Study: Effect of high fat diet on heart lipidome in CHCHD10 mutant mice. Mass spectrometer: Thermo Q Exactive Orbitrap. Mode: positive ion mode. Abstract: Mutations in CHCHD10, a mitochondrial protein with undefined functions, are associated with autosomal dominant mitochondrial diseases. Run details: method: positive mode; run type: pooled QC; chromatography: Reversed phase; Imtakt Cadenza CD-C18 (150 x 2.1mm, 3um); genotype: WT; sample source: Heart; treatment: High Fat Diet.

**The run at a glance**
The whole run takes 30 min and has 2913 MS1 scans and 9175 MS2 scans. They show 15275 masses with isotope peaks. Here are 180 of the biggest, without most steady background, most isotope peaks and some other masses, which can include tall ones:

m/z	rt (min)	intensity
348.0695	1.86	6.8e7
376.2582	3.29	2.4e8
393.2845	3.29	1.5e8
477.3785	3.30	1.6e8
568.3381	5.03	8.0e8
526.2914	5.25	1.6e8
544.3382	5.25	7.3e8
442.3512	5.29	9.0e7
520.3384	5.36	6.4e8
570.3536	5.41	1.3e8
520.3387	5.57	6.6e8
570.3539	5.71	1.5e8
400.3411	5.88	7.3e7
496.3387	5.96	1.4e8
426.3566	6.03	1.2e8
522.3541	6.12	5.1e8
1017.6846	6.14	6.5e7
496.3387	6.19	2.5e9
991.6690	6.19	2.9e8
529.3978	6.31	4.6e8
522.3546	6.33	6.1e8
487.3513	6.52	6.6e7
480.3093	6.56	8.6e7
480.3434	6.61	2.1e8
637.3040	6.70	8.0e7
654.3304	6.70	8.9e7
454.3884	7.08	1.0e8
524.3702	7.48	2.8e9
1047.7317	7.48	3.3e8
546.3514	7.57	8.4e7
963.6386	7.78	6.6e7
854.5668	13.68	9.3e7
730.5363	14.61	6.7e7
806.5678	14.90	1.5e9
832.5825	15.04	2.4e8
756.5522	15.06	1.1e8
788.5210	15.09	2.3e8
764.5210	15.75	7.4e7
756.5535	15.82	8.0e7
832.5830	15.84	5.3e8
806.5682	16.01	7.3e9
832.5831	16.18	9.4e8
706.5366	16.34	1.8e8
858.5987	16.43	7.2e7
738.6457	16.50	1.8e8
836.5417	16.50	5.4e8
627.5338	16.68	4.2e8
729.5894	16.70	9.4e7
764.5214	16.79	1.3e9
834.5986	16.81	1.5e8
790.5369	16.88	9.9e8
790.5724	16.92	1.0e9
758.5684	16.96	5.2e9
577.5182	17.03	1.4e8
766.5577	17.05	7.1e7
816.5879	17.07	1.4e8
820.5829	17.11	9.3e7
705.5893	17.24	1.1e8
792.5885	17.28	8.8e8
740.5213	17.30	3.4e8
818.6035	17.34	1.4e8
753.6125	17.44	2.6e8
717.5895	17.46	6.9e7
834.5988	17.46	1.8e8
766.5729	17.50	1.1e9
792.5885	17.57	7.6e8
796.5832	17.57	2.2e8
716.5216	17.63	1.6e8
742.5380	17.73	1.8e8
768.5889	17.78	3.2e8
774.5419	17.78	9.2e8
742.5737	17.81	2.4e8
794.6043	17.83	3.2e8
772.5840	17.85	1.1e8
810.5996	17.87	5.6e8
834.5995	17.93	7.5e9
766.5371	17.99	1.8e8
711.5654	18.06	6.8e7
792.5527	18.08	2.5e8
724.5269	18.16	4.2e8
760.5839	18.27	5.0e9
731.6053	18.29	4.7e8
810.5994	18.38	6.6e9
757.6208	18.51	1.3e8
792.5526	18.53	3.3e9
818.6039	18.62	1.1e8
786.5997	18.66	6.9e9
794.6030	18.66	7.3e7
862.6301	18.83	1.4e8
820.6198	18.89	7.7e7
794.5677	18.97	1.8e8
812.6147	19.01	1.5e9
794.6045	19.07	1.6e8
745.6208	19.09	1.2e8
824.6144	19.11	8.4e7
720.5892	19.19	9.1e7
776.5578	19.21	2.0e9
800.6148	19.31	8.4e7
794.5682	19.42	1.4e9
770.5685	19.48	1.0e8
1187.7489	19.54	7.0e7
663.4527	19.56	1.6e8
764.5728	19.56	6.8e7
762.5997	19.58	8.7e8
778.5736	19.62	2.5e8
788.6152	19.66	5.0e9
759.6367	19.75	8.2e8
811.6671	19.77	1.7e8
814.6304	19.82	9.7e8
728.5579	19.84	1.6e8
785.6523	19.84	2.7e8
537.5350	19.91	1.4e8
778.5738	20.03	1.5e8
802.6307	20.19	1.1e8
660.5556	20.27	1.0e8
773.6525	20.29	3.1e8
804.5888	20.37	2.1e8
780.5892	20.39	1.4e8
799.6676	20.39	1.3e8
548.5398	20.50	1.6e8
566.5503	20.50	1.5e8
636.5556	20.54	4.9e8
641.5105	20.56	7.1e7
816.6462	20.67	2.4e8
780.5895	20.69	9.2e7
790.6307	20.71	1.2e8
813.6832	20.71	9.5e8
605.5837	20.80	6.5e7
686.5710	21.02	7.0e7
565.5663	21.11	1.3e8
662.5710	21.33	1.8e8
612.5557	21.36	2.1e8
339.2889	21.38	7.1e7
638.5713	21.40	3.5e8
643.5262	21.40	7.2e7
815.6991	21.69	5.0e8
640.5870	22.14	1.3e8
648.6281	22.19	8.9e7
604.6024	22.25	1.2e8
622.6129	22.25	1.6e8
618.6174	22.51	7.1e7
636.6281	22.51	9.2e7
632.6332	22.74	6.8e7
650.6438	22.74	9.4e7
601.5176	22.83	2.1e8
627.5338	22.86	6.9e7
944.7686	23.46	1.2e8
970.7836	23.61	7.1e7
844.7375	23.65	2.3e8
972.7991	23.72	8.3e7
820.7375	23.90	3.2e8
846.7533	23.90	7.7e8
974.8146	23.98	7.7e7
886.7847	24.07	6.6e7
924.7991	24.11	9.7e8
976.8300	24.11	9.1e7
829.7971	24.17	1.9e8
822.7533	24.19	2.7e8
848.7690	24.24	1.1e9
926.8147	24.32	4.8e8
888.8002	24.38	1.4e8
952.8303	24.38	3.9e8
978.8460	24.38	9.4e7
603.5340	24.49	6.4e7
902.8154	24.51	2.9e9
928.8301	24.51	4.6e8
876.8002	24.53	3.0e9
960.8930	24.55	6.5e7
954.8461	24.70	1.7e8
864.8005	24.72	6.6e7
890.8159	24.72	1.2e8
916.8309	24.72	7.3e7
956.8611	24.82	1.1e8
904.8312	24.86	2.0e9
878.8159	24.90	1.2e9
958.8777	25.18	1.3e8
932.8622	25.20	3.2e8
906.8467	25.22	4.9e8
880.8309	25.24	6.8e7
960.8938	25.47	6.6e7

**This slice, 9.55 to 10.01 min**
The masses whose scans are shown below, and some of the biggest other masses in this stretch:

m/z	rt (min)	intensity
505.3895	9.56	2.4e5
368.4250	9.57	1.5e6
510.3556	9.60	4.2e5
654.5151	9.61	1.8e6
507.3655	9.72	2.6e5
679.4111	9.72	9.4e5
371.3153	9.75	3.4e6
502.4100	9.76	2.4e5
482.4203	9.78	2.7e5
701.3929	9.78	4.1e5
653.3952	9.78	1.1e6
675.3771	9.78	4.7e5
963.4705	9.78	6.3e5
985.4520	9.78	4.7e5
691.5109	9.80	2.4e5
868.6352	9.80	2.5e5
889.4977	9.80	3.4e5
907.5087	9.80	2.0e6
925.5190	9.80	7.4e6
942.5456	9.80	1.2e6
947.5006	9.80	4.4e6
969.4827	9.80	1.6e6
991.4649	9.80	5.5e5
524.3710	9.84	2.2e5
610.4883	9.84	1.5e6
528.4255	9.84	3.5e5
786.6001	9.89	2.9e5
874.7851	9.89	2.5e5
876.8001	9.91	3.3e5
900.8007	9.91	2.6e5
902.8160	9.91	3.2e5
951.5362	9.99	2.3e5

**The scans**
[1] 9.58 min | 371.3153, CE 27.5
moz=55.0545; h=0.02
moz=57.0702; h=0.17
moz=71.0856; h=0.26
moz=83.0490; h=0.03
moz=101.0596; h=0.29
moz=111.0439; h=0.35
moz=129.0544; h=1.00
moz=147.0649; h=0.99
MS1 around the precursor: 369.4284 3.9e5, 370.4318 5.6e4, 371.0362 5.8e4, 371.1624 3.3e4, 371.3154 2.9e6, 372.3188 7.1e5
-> [M+H]+, C22H42O4, CCCCC(CC)COC(=O)CCCCC(=O)OCC(CC)CCCC, Di(2-ethylhexyl) adipate [level 2].
Peak formulas, by exact mass: m/z 55.0545 C4H7+; m/z 57.0702 C4H9+ (piece *CCCC); m/z 71.0856 C5H11+; m/z 101.0596 C5H9O2+; m/z 111.0439 C6H7O2+; m/z 129.0544 C6H9O3+; m/z 147.0649 C6H11O4+

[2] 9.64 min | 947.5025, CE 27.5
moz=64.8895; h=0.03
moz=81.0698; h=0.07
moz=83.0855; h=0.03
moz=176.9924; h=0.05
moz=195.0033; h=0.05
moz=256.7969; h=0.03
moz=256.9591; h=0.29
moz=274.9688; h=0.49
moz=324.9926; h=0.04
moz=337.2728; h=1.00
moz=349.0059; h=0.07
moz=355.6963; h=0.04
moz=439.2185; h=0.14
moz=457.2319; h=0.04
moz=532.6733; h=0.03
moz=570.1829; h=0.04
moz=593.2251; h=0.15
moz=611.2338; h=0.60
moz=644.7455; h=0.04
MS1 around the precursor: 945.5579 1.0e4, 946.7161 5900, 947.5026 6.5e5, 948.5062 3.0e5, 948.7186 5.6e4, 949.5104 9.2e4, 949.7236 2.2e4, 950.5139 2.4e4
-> Tentatively CCCCCC=CCC=CCCCCCCCC(=O)OCC(O)COP(=O)(O)OCC(O)COP(=O)(O)OCC(O)COC(=O)CCCCCCCC=CCC=CCCCCC or a related isomer (C45H82O15P2, [M+Na]+). Confidence 0.63.
Peak formulas, by exact mass: m/z 81.0698 C6H9+; m/z 176.9924 C3H7NaO5P+; m/z 195.0033 C3H9NaO6P+; m/z 256.9591 C3H8NaO8P2+; m/z 274.9688 C3H10NaO9P2+; m/z 337.2728 C21H37O3+; m/z 457.2319 C21H39NaO7P+; m/z 611.2338 C24H46NaO12P2+

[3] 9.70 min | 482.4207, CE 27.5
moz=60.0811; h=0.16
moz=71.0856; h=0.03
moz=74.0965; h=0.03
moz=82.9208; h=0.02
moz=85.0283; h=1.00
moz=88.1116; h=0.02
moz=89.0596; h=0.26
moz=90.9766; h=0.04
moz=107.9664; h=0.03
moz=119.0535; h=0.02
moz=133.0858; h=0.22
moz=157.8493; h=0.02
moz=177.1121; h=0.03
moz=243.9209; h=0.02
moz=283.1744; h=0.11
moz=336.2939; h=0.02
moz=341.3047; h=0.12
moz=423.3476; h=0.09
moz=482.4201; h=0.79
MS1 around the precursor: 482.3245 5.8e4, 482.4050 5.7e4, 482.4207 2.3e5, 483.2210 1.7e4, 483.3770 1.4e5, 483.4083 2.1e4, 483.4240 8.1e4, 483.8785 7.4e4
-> Fragments are those of a acylcarnitine. Mass fits CAR 22:1, C29H55NO4, as [M+H]+.
Peak formulas, by exact mass: m/z 60.0811 C3H10N+; m/z 85.0283 C4H5O2+; m/z 341.3047 C21H41O3+ loss of C8H15NO; m/z 423.3476 C26H47O4+ loss of C3H9N; m/z 482.4201 C29H56NO4+ (precursor)

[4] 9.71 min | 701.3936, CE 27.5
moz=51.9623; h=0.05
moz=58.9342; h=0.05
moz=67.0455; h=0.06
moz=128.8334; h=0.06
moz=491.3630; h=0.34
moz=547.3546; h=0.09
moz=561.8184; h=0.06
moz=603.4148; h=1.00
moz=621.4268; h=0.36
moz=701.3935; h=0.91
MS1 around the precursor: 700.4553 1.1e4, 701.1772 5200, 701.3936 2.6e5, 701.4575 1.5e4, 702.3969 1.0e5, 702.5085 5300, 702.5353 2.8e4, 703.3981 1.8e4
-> Mass differences fit HPO3 to 621.4268.

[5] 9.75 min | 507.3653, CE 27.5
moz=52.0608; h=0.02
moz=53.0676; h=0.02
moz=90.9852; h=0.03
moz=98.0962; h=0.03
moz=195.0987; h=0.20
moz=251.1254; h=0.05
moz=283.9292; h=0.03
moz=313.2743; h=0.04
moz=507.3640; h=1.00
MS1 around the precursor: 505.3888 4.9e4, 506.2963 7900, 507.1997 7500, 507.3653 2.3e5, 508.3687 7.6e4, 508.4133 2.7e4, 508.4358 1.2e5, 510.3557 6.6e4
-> Ion formula probably C28H52NaO6+.
Peak formulas, by exact mass: m/z 195.0987 C9H16NaO3+; m/z 251.1254 C12H20NaO4+; m/z 313.2743 C19H37O3+ loss of C9H15NaO3; m/z 507.3640 C28H52NaO6+ (precursor)

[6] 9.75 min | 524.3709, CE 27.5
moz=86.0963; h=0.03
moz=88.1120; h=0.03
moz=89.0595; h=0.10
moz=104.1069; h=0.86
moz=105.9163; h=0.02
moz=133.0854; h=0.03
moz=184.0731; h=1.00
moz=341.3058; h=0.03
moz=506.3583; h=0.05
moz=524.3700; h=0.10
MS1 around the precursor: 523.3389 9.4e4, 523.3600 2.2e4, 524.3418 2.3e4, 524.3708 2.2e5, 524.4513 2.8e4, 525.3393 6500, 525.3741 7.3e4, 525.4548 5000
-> LPC 18:0, C26H54NO7P, [M+H]+; lysophosphatidylcholine by its class-specific fragments.
Peak formulas, by exact mass: m/z 104.1069 C5H14NO+; m/z 506.3583 C26H53NO6P+ loss of H2O; m/z 524.3700 C26H55NO7P+ (precursor)

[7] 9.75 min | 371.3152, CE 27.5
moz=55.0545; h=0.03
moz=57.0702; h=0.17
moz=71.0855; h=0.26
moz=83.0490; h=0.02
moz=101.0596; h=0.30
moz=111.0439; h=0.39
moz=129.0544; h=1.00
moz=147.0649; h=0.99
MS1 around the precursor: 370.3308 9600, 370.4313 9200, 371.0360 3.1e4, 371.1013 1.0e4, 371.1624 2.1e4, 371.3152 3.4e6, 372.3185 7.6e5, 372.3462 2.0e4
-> Level 2: Di(2-ethylhexyl) adipate | C22H42O4 | [M+H]+ | CCCCC(CC)COC(=O)CCCCC(=O)OCC(CC)CCCC.
Peak formulas, by exact mass: m/z 55.0545 C4H7+; m/z 57.0702 C4H9+ (piece *CCCC); m/z 71.0855 C5H11+; m/z 101.0596 C5H9O2+; m/z 111.0439 C6H7O2+; m/z 129.0544 C6H9O3+; m/z 147.0649 C6H11O4+

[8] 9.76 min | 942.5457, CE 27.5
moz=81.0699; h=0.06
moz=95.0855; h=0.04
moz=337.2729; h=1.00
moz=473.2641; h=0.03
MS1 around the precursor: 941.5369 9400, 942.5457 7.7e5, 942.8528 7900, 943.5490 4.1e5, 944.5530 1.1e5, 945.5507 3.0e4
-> Elutes with scan 2, and the two masses fit one molecule, C45H82O15P2, as [M+Na]+ there and [M+NH4]+ here. Tentatively CCCCCC=CCC=CCCCCCCCC(=O)OCC(O)COP(=O)(O)OCC(O)COP(=O)(O)OCC(O)COC(=O)CCCCCCCC=CCC=CCCCCC or a related isomer (C45H82O15P2, [M+NH4]+). Another ion of the same compound would help confirm this. Confidence 0.59.
Peak formulas, by exact mass: m/z 81.0699 C6H9+; m/z 95.0855 C7H11+; m/z 337.2729 C21H37O3+

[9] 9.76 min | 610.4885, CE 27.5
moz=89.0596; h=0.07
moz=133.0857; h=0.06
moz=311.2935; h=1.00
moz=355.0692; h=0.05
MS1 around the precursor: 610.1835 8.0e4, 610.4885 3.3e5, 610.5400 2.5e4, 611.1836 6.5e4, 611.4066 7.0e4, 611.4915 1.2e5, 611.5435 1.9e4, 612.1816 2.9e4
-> C32H68NO9+; most likely C32H64O9 as [M+NH4]+. No structure assigned. Confidence 0.87.
Peak formulas, by exact mass: m/z 311.2935 C20H39O2+
Chance of each structure for C32H64O9 [M+NH4]+: CCCCCCCCCCCCCCCCCC(=O)OCCOCCOCCOCCOCCOCCOCCO: 0.46; other: 0.54

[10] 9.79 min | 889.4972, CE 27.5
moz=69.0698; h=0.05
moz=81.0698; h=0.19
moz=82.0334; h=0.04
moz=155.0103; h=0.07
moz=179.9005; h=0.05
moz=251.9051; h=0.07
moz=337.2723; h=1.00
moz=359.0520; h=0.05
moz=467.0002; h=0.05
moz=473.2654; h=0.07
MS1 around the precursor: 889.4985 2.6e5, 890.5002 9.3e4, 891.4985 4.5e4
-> Low-mass fragments fit 81.0698 C6H9+, 69.0698 C5H9+.

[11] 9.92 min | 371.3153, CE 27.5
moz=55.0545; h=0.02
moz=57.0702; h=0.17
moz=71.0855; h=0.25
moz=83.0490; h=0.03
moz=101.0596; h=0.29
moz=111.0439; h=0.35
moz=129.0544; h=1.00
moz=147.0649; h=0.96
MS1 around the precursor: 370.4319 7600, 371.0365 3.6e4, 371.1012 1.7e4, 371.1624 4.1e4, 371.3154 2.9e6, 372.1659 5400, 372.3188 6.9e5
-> Putatively Di(2-ethylhexyl) adipate (C22H42O4, [M+H]+): CCCCC(CC)COC(=O)CCCCC(=O)OCC(CC)CCCC.
Peak formulas, by exact mass: m/z 55.0545 C4H7+; m/z 57.0702 C4H9+ (piece *CCCC); m/z 71.0855 C5H11+; m/z 101.0596 C5H9O2+; m/z 111.0439 C6H7O2+; m/z 129.0544 C6H9O3+; m/z 147.0649 C6H11O4+

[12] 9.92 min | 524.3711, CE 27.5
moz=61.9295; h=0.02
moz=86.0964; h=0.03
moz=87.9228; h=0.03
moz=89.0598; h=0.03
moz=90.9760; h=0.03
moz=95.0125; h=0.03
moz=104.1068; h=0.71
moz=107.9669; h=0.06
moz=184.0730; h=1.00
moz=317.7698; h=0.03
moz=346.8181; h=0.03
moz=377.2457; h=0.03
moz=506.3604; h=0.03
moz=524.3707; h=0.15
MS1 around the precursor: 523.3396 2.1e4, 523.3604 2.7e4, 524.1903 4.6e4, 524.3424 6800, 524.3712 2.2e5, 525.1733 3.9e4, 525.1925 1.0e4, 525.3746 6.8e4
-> Lipid: LPC 18:0 (C26H54NO7P, [M+H]+).
Peak formulas, by exact mass: m/z 104.1068 C5H14NO+; m/z 524.3707 C26H55NO7P+ (precursor)

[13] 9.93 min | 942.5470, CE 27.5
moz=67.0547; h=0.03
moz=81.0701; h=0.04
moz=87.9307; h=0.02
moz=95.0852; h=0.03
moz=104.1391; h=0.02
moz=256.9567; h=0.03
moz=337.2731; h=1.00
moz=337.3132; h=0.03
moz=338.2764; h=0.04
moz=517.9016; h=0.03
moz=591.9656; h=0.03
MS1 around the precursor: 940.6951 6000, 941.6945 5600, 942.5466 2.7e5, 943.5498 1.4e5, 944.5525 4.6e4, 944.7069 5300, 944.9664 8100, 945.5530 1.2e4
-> This mass peaks at the same time as that of scan 2, and the two masses fit one molecule, C45H82O15P2, as [M+Na]+ there and [M+NH4]+ here. Tentatively CCCCCC=CCC=CCCCCCCCC(=O)OCC(O)COP(=O)(O)OCC(O)COP(=O)(O)OCC(O)COC(=O)CCCCCCCC=CCC=CCCCCC or a related isomer (C45H82O15P2, [M+NH4]+). Confidence 0.58. Likely class: Glycerophospholipids. Another ion of the same compound would help confirm this.
Peak formulas, by exact mass: m/z 81.0701 C6H9+; m/z 337.2731 C21H37O3+

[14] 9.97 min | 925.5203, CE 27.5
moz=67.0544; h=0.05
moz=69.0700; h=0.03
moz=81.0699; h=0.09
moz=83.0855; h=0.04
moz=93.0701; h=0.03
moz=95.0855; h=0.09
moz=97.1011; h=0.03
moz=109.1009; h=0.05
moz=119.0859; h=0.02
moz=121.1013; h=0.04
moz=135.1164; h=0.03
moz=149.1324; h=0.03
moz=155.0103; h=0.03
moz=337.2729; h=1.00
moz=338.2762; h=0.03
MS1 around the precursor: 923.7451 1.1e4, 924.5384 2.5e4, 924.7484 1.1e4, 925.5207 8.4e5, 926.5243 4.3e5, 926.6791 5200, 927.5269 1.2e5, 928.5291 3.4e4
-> This mass peaks at the same time as that of scan 2, and together they fit one molecule, C45H82O15P2, as [M+Na]+ there and [M+H]+ here. Tentatively CCCCCC=CCC=CCCCCCCCC(=O)OCC(O)COP(=O)(O)OCC(O)COP(=O)(O)OCC(O)COC(=O)CCCCCCCC=CCC=CCCCCC or a related isomer (C45H82O15P2, [M+H]+). Confidence 0.68.
Peak formulas, by exact mass: m/z 67.0544 C5H7+; m/z 81.0699 C6H9+; m/z 83.0855 C6H11+; m/z 95.0855 C7H11+; m/z 109.1009 C8H13+; m/z 121.1013 C9H13+; m/z 337.2729 C21H37O3+

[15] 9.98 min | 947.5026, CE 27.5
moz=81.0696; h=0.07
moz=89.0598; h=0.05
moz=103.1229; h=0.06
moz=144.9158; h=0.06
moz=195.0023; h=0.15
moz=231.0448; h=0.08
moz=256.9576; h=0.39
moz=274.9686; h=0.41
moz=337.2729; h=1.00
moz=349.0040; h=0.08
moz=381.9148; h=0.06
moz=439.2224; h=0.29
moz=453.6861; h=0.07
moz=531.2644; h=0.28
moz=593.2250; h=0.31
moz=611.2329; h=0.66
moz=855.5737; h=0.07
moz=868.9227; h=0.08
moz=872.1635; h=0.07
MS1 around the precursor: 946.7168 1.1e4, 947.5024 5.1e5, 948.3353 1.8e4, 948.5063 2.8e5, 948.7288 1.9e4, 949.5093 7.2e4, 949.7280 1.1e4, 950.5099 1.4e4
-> Tentatively CCCCCC=CCC=CCCCCCCCC(=O)OCC(O)COP(=O)(O)OCC(O)COP(=O)(O)OCC(O)COC(=O)CCCCCCCC=CCC=CCCCCC or a related isomer (C45H82O15P2, [M+Na]+). Confidence 0.62. Likely class: Glycerophospholipids.
Peak formulas, by exact mass: m/z 81.0696 C6H9+; m/z 89.0598 C4H9O2+; m/z 195.0023 C3H9NaO6P+; m/z 256.9576 C3H8NaO8P2+; m/z 274.9686 C3H10NaO9P2+; m/z 337.2729 C21H37O3+

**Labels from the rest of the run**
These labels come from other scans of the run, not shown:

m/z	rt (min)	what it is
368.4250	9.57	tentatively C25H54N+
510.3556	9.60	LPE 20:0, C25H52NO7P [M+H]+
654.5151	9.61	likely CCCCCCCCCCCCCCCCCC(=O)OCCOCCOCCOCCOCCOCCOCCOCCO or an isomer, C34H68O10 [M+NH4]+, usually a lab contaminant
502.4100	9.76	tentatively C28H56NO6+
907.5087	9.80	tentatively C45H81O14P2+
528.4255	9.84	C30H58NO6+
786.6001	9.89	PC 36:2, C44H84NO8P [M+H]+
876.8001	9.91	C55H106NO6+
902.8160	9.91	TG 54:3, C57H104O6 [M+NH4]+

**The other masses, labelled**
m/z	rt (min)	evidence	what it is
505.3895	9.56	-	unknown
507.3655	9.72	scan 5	tentatively C28H52NaO6+
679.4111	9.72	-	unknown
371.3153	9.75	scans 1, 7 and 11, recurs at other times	putatively Di(2-ethylhexyl) adipate, C22H42O4 [M+H]+, usually a lab contaminant (perhaps background, or a peak's tail)
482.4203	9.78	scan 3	CAR 22:1, C29H55NO4 [M+H]+
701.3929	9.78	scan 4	unknown
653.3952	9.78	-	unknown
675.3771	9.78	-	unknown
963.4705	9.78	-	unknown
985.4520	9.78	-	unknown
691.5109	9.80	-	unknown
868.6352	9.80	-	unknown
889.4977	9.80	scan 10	unknown
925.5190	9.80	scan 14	tentatively CCCCCC=CCC=CCCCCCCCC(=O)OCC(O)COP(=O)(O)OCC(O)COP(=O)(O)OCC(O)COC(=O)CCCCCCCC=CCC=CCCCCC or an isomer, C45H82O15P2 [M+H]+
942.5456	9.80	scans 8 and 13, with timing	probably [M+NH4]+ of the molecule that gives 925.5190 (C45H82O15P2)
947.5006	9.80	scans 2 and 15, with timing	probably [M+Na]+ of the molecule that gives 925.5190 (C45H82O15P2)
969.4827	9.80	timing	probably [M+2Na-H]+ of the molecule that gives 925.5190 (C45H82O15P2)
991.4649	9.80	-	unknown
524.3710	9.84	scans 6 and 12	LPC 18:0, C26H54NO7P [M+H]+
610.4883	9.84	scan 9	probably C32H64O9 [M+NH4]+
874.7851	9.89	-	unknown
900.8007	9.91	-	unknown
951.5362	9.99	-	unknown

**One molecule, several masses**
- At 9.80 min, 4 masses probably come from one molecule, tentatively CCCCCC=CCC=CCCCCCCCC(=O)OCC(O)COP(=O)(O)OCC(O)COP(=O)(O)OCC(O)COC(=O)CCCCCCCC=CCC=CCCCCC or an isomer (C45H82O15P2): 925.5190 [M+H]+, 947.5006 [M+Na]+, 942.5456 [M+NH4]+ and 969.4827 [M+2Na-H]+.